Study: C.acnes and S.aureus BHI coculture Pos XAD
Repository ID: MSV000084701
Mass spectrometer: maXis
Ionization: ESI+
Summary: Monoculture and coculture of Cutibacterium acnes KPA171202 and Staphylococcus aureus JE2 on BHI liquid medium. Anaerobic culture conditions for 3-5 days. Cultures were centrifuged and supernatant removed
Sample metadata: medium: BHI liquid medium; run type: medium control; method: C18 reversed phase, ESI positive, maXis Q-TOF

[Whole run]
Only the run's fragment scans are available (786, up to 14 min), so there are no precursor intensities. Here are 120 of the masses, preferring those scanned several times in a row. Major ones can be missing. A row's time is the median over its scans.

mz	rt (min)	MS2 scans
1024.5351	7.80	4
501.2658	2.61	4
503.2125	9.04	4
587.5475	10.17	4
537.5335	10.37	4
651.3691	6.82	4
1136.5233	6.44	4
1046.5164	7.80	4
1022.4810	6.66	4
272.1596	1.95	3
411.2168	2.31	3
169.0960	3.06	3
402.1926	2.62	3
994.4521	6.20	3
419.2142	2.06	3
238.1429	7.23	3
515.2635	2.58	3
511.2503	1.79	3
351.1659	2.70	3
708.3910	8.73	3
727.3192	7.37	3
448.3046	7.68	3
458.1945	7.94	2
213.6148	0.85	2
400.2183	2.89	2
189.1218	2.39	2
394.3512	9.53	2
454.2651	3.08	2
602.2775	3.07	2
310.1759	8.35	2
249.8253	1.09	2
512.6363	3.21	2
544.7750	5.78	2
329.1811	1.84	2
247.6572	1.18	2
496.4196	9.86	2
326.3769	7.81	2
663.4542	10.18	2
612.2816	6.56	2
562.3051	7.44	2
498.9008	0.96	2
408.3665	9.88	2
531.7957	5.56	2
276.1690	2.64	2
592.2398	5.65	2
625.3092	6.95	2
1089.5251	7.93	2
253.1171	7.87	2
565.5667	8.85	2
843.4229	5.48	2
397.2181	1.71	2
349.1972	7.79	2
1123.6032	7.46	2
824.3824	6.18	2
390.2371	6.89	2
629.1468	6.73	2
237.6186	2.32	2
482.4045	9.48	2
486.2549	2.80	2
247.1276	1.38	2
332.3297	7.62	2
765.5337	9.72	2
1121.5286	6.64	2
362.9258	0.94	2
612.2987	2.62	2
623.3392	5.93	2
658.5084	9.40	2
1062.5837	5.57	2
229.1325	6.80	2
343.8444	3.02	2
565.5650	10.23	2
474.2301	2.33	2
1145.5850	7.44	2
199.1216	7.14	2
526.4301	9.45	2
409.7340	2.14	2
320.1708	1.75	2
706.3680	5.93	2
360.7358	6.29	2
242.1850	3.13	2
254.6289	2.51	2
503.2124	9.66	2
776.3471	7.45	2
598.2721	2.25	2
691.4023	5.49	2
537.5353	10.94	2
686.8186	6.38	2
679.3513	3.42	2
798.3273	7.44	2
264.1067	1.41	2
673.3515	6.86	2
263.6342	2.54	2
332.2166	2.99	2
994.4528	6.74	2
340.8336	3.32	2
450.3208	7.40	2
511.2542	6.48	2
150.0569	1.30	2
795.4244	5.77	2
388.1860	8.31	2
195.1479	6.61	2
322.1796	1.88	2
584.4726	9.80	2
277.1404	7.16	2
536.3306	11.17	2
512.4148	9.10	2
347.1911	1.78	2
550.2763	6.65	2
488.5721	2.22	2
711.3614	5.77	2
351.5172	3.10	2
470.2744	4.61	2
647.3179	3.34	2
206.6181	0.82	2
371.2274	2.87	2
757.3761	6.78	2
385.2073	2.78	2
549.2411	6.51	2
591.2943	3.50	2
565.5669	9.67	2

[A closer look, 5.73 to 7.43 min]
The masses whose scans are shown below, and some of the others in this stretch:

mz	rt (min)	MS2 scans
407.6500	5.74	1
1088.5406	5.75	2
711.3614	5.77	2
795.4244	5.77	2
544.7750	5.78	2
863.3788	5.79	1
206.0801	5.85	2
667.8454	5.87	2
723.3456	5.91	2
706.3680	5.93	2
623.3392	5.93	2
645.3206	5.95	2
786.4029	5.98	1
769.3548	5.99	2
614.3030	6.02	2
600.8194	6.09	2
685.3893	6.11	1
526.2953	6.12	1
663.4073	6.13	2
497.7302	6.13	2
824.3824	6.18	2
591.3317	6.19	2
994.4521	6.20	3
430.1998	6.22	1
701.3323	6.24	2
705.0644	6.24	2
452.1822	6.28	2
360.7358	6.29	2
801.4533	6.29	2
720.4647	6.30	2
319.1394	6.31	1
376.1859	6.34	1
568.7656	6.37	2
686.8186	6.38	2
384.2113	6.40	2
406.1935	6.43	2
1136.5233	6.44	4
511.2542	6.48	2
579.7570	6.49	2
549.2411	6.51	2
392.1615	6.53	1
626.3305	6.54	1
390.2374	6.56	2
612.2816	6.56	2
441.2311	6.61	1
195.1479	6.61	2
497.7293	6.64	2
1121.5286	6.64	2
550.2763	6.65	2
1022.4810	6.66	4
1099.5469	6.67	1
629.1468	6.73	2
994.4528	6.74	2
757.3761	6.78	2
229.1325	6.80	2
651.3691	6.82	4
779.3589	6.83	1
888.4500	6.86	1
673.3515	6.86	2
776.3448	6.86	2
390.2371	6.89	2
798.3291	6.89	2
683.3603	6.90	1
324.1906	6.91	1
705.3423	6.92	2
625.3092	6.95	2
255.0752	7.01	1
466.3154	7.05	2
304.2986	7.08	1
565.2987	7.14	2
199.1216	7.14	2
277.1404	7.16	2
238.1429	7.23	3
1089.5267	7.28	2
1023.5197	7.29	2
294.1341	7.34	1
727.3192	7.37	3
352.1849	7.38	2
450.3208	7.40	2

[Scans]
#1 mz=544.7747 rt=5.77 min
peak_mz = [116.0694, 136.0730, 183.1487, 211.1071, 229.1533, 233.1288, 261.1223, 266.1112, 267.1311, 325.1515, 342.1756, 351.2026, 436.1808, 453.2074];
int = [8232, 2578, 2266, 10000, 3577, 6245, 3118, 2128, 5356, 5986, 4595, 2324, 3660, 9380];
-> Low-mass fragments fit 116.0694 C5H10NO2+.

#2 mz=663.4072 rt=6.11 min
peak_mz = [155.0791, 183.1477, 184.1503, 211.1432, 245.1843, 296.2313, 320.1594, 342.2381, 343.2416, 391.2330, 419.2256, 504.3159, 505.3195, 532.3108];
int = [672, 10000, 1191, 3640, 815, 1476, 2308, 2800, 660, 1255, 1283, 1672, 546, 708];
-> Ion C33H55N6O8+, likely [M+H]+ of C33H54N6O8; structure open. Likely class: Polypeptides.
Assigned peaks:
- 419.2256 C21H31N4O5+
- 391.2330 C20H31N4O4+
- 296.2313 C16H30N3O2+
- 245.1843 C12H25N2O3+
- 211.1432 C11H19N2O2+
- 183.1477 C10H19N2O+

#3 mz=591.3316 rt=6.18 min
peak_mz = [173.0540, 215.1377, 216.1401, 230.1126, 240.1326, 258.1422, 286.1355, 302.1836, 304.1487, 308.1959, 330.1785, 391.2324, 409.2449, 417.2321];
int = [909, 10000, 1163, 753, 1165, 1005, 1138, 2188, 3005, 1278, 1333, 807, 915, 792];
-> Low-mass fragments fit 173.0540 C6H9N2O4+.

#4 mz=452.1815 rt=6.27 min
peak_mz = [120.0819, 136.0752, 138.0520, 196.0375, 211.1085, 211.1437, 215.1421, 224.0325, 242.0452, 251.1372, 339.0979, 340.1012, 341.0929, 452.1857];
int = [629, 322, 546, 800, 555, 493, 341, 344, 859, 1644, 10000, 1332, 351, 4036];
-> Ion C19H31N3NaO6S+, likely [M+Na]+ of C19H31N3O6S; structure open. Likely class: Carboxylic acids and derivatives.
Assigned peaks:
- 138.0520 C5H9NNaO2+

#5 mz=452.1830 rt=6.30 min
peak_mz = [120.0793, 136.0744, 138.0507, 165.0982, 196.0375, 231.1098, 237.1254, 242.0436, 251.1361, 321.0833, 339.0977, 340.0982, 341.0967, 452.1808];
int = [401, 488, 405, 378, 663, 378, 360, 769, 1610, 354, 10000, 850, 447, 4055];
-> Ion C19H31N3NaO6S+, likely [M+Na]+ of C19H31N3O6S; structure open. Likely class: Carboxylic acids and derivatives. A better scan would help confirm this.
Assigned peaks:
- 452.1808 C19H31N3NaO6S+ (precursor)
- 136.0744 C8H10NO+
- 120.0793 C8H10N+

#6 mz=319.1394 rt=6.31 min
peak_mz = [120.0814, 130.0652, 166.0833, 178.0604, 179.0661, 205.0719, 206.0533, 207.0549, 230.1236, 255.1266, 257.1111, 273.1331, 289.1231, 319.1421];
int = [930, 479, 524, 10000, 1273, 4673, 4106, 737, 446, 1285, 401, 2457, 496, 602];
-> Ion C15H19N4O4+, likely [M+H]+ of C15H18N4O4; structure open. Likely class: Carboxylic acids and derivatives.
Assigned peaks:
- 273.1331 C14H17N4O2+ (CH2O2 lost)
- 206.0533 C9H8N3O3+
- 205.0719 C11H11NO3+•
- 178.0604 C8H8N3O2+

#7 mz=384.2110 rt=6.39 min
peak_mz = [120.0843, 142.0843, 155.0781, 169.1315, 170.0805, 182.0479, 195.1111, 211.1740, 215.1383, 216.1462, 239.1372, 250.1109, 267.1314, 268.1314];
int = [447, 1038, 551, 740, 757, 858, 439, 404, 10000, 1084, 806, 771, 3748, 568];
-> Ion C18H30N3O6+, likely [M+H]+ of C18H29N3O6; structure open.
Assigned peaks:
- 268.1314 C17H18NO2+
- 267.1314 C13H19N2O4+
- 239.1372 C12H19N2O3+
- 215.1383 C10H19N2O3+
- 195.1111 C10H15N2O2+
- 170.0805 C8H12NO3+
- 169.1315 C9H17N2O+
- 142.0843 C7H12NO2+

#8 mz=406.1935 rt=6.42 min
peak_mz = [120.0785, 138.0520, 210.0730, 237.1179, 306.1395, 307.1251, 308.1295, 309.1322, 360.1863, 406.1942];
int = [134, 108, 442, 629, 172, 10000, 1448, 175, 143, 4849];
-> Comes out with scan 7, and the two masses fit one molecule, C18H29N3O6, as [M+H]+ there and [M+Na]+ here. So this ion is probably C18H29N3NaO6+.
Assigned peaks:
- 406.1942 C18H29N3NaO6+ (precursor)
- 237.1179 C10H18N2NaO3+

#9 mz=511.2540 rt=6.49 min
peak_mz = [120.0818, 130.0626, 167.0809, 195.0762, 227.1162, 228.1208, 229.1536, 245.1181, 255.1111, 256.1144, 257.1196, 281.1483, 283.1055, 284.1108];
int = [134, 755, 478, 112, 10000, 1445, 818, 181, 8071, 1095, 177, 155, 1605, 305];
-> Ion C27H35N4O6+, likely [M+H]+ of C27H34N4O6; structure open.
Assigned peaks:
- 283.1055 C16H15N2O3+
- 255.1111 C15H15N2O2+
- 229.1536 C11H21N2O3+
- 227.1162 C14H15N2O+
- 167.0809 C8H11N2O2+

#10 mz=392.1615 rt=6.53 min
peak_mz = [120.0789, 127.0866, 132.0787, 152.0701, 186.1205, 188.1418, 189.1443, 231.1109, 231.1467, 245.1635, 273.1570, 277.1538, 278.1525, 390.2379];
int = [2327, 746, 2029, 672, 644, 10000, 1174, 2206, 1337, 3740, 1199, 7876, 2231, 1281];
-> Candidate ion formulas, none certain: C19H26N3O4S+ 0.12. Low-mass fragments fit 152.0701 C8H10NO2+, 127.0866 C6H11N2O+.

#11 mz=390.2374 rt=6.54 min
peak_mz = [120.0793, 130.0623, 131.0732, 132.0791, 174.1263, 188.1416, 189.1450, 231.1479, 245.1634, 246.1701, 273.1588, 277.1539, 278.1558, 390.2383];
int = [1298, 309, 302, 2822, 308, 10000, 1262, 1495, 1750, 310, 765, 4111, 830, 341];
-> Ion formula probably C21H32N3O4+.
Assigned peaks:
- 390.2383 C21H32N3O4+ (precursor)
- 277.1539 C15H21N2O3+
- 273.1588 C16H21N2O2+
- 245.1634 C15H21N2O+
- 231.1479 C14H19N2O+
- 188.1416 C13H18N+
- 132.0791 C9H10N+
- 120.0793 C8H10N+

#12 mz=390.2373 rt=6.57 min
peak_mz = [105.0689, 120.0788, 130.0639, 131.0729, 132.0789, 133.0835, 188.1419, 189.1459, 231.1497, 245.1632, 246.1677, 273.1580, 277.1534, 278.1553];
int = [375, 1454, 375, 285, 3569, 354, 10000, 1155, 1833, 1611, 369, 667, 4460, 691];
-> Ion formula probably C21H32N3O4+.
Assigned peaks:
- 277.1534 C15H21N2O3+
- 273.1580 C16H21N2O2+
- 245.1632 C15H21N2O+
- 188.1419 C13H18N+
- 132.0789 C9H10N+
- 120.0788 C8H10N+

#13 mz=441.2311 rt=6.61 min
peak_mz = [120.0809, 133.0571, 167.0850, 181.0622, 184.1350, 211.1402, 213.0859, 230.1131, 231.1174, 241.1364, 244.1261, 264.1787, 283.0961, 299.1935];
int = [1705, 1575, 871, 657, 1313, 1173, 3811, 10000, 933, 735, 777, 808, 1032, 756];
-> Low-mass fragments fit 120.0809 C8H10N+.

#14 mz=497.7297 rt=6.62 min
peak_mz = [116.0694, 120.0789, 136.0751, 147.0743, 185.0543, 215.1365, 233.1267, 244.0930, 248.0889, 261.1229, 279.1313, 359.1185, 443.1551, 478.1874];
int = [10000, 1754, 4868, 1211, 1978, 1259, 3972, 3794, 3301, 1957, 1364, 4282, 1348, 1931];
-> Low-mass fragments fit 147.0743 C5H11N2O3+, 136.0751 C8H10NO+, 116.0694 C5H10NO2+.

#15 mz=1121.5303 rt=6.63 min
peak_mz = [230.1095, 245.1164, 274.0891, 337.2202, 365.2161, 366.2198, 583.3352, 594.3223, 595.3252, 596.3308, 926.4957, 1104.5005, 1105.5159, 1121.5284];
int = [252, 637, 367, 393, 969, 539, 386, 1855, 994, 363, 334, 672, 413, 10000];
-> Precursor loses NH3 to 1104.5005.

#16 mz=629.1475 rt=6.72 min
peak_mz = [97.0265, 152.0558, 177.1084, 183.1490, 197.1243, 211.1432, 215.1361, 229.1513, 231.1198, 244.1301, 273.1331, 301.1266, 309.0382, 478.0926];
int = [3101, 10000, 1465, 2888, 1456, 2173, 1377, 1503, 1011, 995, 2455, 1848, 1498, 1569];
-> Ion formula probably C20H26N10O12P+. A better scan would help confirm this.
Assigned peaks:
- 152.0558 C5H6N5O+
Ranked candidates for C20H25N10O12P [M+H]+:
- Nc1nc2c(ncn2C2OC(COP(=O)(O)OC3C(CO)OC(n4cnc5c(=O)[nH]c(N)nc54)C3O)C(O)C2O)c(=O)[nH]1 (0.13)
- Nc1nc2c(ncn2C2OC(COP(=O)(O)OC3C(O)C(CO)OC3n3cnc4c(=O)[nH]c(N)nc43)C(O)C2O)c(=O)[nH]1 (0.09)
- Nc1nc2c(ncn2C2OC(COP(=O)(O)OCC3OC(n4cnc5c(=O)[nH]c(N)nc54)C(O)C3O)C(O)C2O)c(=O)[nH]1 (0.08)
- something else (0.70)

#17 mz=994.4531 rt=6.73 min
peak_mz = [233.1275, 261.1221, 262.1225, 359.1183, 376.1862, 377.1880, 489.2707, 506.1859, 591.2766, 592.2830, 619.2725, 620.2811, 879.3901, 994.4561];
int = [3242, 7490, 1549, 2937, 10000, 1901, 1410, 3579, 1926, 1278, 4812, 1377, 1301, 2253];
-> Ion formula probably C47H64N9O15+.
Assigned peaks:
- 261.1221 C14H17N2O3+
- 233.1275 C13H17N2O2+

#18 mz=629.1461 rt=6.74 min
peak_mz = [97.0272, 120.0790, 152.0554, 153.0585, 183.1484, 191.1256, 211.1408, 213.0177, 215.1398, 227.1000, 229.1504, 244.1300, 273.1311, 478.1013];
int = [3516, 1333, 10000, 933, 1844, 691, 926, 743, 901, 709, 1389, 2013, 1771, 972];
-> Ion C20H26N10O12P+, likely [M+H]+ of C20H25N10O12P; structure open. Likely class: Purine nucleotides.
Assigned peaks:
- 191.1256 C9H19O4+
- 183.1484 C10H19N2O+
- 152.0554 C5H6N5O+
- 120.0790 C8H10N+
- 97.0272 C5H5O2+
Ranked candidates for C20H25N10O12P [M+H]+:
- Nc1nc2c(ncn2C2OC(COP(=O)(O)OC3C(CO)OC(n4cnc5c(=O)[nH]c(N)nc54)C3O)C(O)C2O)c(=O)[nH]1 (0.21)
- Nc1nc2c(ncn2C2OC(COP(=O)(O)OC3C(O)C(CO)OC3n3cnc4c(=O)[nH]c(N)nc43)C(O)C2O)c(=O)[nH]1 (0.14)
- Nc1nc2c(ncn2C2OC(COP(=O)(O)OCC3OC(n4cnc5c(=O)[nH]c(N)nc54)C(O)C3O)C(O)C2O)c(=O)[nH]1 (0.12)
- something else (0.53)

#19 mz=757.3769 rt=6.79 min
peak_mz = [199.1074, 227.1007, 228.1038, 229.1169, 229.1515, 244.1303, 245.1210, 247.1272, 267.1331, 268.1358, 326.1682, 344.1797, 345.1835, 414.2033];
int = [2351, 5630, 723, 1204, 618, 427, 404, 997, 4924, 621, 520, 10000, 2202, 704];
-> Ion formula probably C37H53N6O11+.
Assigned peaks:
- 344.1797 C15H26N3O6+
- 326.1682 C15H24N3O5+
- 245.1210 C9H17N4O4+
- 244.1303 C15H18NO2+
- 199.1074 C9H15N2O3+

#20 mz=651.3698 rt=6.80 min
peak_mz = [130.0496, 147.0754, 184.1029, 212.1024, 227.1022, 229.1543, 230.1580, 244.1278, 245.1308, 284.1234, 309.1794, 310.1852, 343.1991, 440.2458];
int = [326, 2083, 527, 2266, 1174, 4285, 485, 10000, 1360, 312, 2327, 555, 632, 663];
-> Ion C31H51N6O9+, likely [M+H]+ of C31H50N6O9; structure open.
Assigned peaks:
- 440.2458 C20H34N5O6+
- 343.1991 C20H27N2O3+
- 244.1278 C10H18N3O4+
- 229.1543 C11H21N2O3+
- 147.0754 C5H11N2O3+

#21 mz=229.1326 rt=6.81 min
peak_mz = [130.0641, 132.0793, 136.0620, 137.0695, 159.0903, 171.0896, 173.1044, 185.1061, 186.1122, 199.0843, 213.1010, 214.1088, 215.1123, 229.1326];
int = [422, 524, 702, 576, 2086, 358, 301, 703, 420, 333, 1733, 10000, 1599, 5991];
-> [M+H]+ of C14H16N2O, probably Aureusimine B, CC(C)c1ncc(Cc2ccccc2)[nH]c1=O. Likely class: Diazines.
Assigned peaks:
- 229.1326 C14H17N2O+ (precursor)
- 214.1088 C13H14N2O+•
- 213.1010 C13H13N2O+ (CH4 lost)
- 185.1061 C12H13N2+ (C2H4O lost)
- 159.0903 C10H11N2+ (C4H6O lost)
- 137.0695 C7H9N2O+ from *c1cnc(C(C)C)c(=O)[nH]1
- 132.0793 C9H10N+ (C5H7NO lost)
- 130.0641 C9H8N+ (C5H9NO lost)
Ranked candidates for C14H16N2O [M+H]+:
- Aureusimine B, CC(C)c1ncc(Cc2ccccc2)[nH]c1=O (0.72)
- something else (0.28)

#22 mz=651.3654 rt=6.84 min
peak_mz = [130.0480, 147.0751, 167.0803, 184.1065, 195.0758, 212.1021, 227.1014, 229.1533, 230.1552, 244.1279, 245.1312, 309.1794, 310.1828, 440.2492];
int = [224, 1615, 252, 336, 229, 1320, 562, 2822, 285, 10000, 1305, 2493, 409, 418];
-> Ion C31H51N6O9+, likely [M+H]+ of C31H50N6O9; structure open.
Assigned peaks:
- 244.1279 C10H18N3O4+
- 229.1533 C11H21N2O3+
- 212.1021 C9H14N3O3+
- 147.0751 C5H11N2O3+

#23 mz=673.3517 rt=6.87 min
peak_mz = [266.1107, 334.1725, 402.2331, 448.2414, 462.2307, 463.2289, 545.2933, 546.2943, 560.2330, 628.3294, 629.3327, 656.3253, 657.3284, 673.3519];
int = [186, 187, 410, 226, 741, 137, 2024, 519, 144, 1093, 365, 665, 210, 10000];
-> Appears at about the same time as scan 20, and together they fit one molecule, C31H50N6O9, as [M+H]+ there and [M+Na]+ here. So this ion is probably C31H50N6NaO9+.
Assigned peaks:
- 673.3519 C31H50N6NaO9+ (precursor)
- 656.3253 C31H47N5NaO9+ (NH3 lost)
- 628.3294 C30H47N5NaO8+ (CH3NO lost)

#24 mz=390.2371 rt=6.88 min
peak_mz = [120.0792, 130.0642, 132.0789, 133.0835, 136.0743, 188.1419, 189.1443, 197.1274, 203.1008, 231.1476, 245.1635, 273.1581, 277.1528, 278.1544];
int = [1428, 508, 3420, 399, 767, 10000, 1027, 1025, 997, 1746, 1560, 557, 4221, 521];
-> Ion formula probably C21H32N3O4+.
Assigned peaks:
- 277.1528 C15H21N2O3+
- 273.1581 C16H21N2O2+
- 245.1635 C15H21N2O+
- 231.1476 C14H19N2O+
- 203.1008 C8H15N2O4+
- 197.1274 C10H17N2O2+
- 188.1419 C13H18N+
- 136.0743 C8H10NO+
- 132.0789 C9H10N+
- 130.0642 C9H8N+
- 120.0792 C8H10N+

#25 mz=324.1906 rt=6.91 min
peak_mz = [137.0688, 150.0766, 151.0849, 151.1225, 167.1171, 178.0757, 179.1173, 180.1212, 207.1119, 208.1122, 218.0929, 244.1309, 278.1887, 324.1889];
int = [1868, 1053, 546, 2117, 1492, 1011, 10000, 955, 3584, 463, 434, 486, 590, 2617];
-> Ion C16H26N3O4+, likely [M+H]+ of C16H25N3O4; structure open. Likely class: Carboxylic acids and derivatives.
Assigned peaks:
- 324.1889 C16H26N3O4+ (precursor)
- 244.1309 C15H18NO2+
- 207.1119 C11H15N2O2+
- 179.1173 C10H15N2O+
- 178.0757 C14H10+•
- 167.1171 C9H15N2O+
- 151.1225 C9H15N2+
- 151.0849 C8H11N2O+
- 150.0766 C8H10N2O+•
- 137.0688 C7H9N2O+

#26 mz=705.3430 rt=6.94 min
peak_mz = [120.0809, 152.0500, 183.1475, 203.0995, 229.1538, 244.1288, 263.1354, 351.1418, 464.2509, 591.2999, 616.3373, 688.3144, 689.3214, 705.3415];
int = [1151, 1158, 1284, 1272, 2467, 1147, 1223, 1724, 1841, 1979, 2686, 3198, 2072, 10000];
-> Precursor loses NH3 to 688.3144. Low-mass fragments fit 120.0809 C8H10N+.

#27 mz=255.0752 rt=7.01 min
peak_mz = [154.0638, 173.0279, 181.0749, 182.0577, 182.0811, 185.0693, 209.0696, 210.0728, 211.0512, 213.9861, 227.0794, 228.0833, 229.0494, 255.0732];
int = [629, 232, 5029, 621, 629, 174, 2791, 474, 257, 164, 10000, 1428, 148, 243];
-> Ion C14H11N2O3+, likely [M+H]+ of C14H10N2O3; structure open.
Assigned peaks:
- 255.0732 C14H11N2O3+ (precursor)
- 227.0794 C13H11N2O2+ (CO lost)
- 209.0696 C13H9N2O+ (CH2O2 lost)
- 182.0577 C12H8NO+ (C2H3NO2 lost)
- 181.0749 C12H9N2+ (C2H2O3 lost)
- 154.0638 C11H8N+
Ranked candidates for C14H10N2O3 [M+H]+:
- 9H-Pyrido(3,4-b)indole-3-carboxylic acid, 1-acetyl-, CC(=O)c1nc(C(=O)O)cc2c1[nH]c1ccccc12 (0.15)
- O=C(O)c1cc2c([nH]c3ccccc32)c(C=CO)n1 (in silico) (0.10)
- something else (0.75)

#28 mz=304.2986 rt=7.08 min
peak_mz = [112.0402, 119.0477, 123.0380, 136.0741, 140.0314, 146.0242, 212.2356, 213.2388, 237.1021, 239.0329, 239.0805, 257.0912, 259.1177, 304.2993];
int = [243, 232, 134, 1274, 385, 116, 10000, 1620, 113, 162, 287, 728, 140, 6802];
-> The ion is C21H38N+. Likely class: Benzene and substituted derivatives.
Assigned peaks:
- 304.2993 C21H38N+ (precursor)
- 212.2356 C14H30N+ (C7H8 lost)

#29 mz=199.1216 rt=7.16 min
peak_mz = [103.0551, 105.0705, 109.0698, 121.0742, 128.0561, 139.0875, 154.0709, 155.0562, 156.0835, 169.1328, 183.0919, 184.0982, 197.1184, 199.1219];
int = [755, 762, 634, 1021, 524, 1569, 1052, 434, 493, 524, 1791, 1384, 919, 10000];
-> Ion C13H15N2+, likely [M+H]+ of C13H14N2; structure open.

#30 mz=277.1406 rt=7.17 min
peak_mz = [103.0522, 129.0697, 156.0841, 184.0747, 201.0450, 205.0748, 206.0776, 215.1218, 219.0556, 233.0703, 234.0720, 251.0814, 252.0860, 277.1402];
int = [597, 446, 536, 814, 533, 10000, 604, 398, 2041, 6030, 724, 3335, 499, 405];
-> Ion formula probably C14H22NaO4+. This ion alone may not settle the call. Some main peaks are unassigned, so the spectrum may be mixed.

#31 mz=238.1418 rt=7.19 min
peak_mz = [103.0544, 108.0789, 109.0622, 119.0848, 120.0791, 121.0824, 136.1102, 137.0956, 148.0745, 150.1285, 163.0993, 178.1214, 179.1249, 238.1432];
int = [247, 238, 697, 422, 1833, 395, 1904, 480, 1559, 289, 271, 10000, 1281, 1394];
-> Ion C13H20NO3+, likely [M+H]+ of C13H19NO3; structure open.
Assigned peaks:
- 238.1432 C13H20NO3+ (precursor)
- 178.1214 C11H16NO+ (C2H4O2 lost)
- 148.0745 C9H10NO+ (C4H10O2 lost)
- 137.0956 C9H13O+
- 136.1102 C9H14N+
- 120.0791 C8H10N+
- 119.0848 C9H11+

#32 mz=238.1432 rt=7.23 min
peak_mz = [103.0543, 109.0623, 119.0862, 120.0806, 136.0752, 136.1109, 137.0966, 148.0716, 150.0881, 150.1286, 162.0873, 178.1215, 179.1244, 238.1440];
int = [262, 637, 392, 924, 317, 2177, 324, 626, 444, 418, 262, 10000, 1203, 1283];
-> Ion C13H20NO3+, likely [M+H]+ of C13H19NO3; structure open. A better scan would help confirm this.
Assigned peaks:
- 238.1440 C13H20NO3+ (precursor)
- 178.1215 C11H16NO+ (C2H4O2 lost)
- 136.1109 C9H14N+
- 120.0806 C8H10N+

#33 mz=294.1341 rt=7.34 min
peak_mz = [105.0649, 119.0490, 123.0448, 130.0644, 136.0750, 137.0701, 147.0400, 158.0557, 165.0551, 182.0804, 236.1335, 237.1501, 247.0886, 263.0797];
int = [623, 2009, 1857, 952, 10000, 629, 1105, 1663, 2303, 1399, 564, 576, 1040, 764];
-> Ion C15H20NO5+, likely [M+H]+ of C15H19NO5; structure open. Likely class: Carboxylic acids and derivatives.
Assigned peaks:
- 182.0804 C9H12NO3+
- 165.0551 C12H7N+•
- 136.0750 C8H10NO+
- 130.0644 C9H8N+
- 119.0490 C8H7O+

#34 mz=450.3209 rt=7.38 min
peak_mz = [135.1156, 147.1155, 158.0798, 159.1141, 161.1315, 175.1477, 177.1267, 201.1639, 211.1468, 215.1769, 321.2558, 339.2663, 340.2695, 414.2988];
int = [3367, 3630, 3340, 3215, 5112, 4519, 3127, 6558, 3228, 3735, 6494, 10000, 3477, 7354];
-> Tentatively Glycoursodeoxycholic acid, CC(CCC(=O)NCC(=O)O)C1CCC2C3C(O)CC4CC(O)CCC4(C)C3CCC12C (C26H43NO5, [M+H]+). Likely class: Steroids and steroid derivatives.
Assigned peaks:
- 414.2988 C26H40NO3+ (2 H2O lost)
- 339.2663 C24H35O+
- 321.2558 C24H33+
- 215.1769 C16H23+
- 211.1468 C16H19+
- 177.1267 C12H17O+
- 175.1477 C13H19+
- 161.1315 C12H17+
- 158.0798 C7H12NO3+
- 147.1155 C11H15+
- 135.1156 C10H15+
Ranked candidates for C26H43NO5 [M+H]+:
- Glycoursodeoxycholic acid, CC(CCC(=O)NCC(=O)O)C1CCC2C3C(O)CC4CC(O)CCC4(C)C3CCC12C (0.53)
- glycodeoxycholic acid, CC(CCC(=O)NCC(=O)O)C1CCC2C3CCC4CC(O)CCC4(C)C3CC(O)C12C (0.03)
- something else (0.44)

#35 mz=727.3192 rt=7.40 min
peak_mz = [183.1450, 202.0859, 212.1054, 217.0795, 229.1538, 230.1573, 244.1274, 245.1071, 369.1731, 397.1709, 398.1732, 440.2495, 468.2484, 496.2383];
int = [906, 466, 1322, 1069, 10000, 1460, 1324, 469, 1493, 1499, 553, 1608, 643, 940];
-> Candidate ion formulas, none certain: C39H48N2NaO10+ 0.09.

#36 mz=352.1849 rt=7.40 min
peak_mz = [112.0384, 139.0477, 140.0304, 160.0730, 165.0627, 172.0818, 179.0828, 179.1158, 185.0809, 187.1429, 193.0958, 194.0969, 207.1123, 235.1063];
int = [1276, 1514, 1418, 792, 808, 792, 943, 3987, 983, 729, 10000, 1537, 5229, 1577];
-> Ion formula probably C17H26N3O5+. A better scan would help confirm this.
Assigned peaks:
- 235.1063 C12H15N2O3+
- 207.1123 C11H15N2O2+
- 193.0958 C10H13N2O2+
- 187.1429 C9H19N2O2+
- 179.1158 C10H15N2O+
- 179.0828 C14H11+
- 112.0384 C5H6NO2+

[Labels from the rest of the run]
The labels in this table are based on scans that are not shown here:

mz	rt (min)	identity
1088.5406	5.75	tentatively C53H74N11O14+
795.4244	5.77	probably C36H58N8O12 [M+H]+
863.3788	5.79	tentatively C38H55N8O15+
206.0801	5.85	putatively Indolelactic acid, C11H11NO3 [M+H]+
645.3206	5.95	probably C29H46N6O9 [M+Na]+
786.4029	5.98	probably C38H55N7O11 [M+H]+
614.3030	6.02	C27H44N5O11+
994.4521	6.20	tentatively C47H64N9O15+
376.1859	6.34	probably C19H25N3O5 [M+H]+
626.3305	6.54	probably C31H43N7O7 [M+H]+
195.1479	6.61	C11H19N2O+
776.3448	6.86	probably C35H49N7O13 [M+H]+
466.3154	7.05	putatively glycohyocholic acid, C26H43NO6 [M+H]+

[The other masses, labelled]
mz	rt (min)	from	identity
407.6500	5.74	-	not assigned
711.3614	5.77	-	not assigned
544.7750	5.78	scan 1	not assigned
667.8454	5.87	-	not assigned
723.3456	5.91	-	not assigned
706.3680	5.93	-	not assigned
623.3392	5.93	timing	probably [M+H]+ of the molecule that gives 645.3206 (C29H46N6O9)
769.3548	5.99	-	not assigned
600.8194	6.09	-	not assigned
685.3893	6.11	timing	probably [M+Na]+ of the molecule that gives 663.4073 (C33H54N6O8)
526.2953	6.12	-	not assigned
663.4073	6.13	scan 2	probably C33H54N6O8 [M+H]+
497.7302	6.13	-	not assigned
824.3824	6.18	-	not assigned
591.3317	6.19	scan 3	not assigned
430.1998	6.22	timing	probably [M+H]+ of the molecule that gives 452.1822 (C19H31N3O6S)
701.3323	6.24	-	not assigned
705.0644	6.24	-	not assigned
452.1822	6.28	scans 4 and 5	probably C19H31N3O6S [M+Na]+
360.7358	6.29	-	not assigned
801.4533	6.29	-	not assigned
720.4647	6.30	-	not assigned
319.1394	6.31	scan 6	probably C15H18N4O4 [M+H]+
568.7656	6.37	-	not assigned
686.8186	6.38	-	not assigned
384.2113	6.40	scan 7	probably C18H29N3O6 [M+H]+
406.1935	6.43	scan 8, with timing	probably [M+Na]+ of the molecule that gives 384.2113 (C18H29N3O6)
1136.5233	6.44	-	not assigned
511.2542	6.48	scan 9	probably C27H34N4O6 [M+H]+
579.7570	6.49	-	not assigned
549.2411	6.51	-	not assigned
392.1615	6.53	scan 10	not assigned
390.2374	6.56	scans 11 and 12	tentatively C21H32N3O4+
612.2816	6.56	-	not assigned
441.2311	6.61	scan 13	not assigned
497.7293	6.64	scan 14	not assigned
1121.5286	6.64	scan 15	not assigned
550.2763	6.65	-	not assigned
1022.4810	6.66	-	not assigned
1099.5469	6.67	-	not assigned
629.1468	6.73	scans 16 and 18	probably C20H25N10O12P [M+H]+
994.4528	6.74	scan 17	tentatively C47H64N9O15+
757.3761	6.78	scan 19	tentatively C37H53N6O11+
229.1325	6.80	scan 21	likely Aureusimine B, C14H16N2O [M+H]+
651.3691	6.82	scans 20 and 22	probably C31H50N6O9 [M+H]+
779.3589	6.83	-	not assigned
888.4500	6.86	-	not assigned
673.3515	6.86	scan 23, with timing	probably [M+Na]+ of the molecule that gives 651.3691 (C31H50N6O9)
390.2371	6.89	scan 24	tentatively C21H32N3O4+
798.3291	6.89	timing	probably [M+Na]+ of the molecule that gives 776.3448 (C35H49N7O13)
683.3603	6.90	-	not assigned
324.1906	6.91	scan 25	probably C16H25N3O4 [M+H]+
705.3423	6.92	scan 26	not assigned
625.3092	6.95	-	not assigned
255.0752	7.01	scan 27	probably C14H10N2O3 [M+H]+
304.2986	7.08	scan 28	C21H38N+
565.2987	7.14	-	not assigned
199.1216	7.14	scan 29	probably C13H14N2 [M+H]+
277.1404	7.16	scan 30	tentatively C14H22NaO4+ (the spectrum may be mixed)
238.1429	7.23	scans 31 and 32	probably C13H19NO3 [M+H]+
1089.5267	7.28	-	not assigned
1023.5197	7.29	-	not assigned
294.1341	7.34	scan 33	probably C15H19NO5 [M+H]+
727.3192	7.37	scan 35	not assigned
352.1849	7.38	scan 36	tentatively C17H26N3O5+
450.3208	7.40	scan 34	tentatively Glycoursodeoxycholic acid, C26H43NO5 [M+H]+

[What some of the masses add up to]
- At 5.95 min, 2 masses probably come from one molecule, C29H46N6O9: 645.3206 [M+Na]+ and 623.3392 [M+H]+.
- At 6.13 min, 2 masses probably come from one molecule, C33H54N6O8: 663.4073 [M+H]+ and 685.3893 [M+Na]+.
- At 6.28 min, 2 masses probably come from one molecule, C19H31N3O6S: 452.1822 [M+Na]+ and 430.1998 [M+H]+.
- At 6.40 min, 2 masses probably come from one molecule, C18H29N3O6: 384.2113 [M+H]+ and 406.1935 [M+Na]+.
- At 6.82 min, 2 masses probably come from one molecule, C31H50N6O9: 651.3691 [M+H]+ and 673.3515 [M+Na]+.
- At 6.86 min, 2 masses probably come from one molecule, C35H49N7O13: 776.3448 [M+H]+ and 798.3291 [M+Na]+.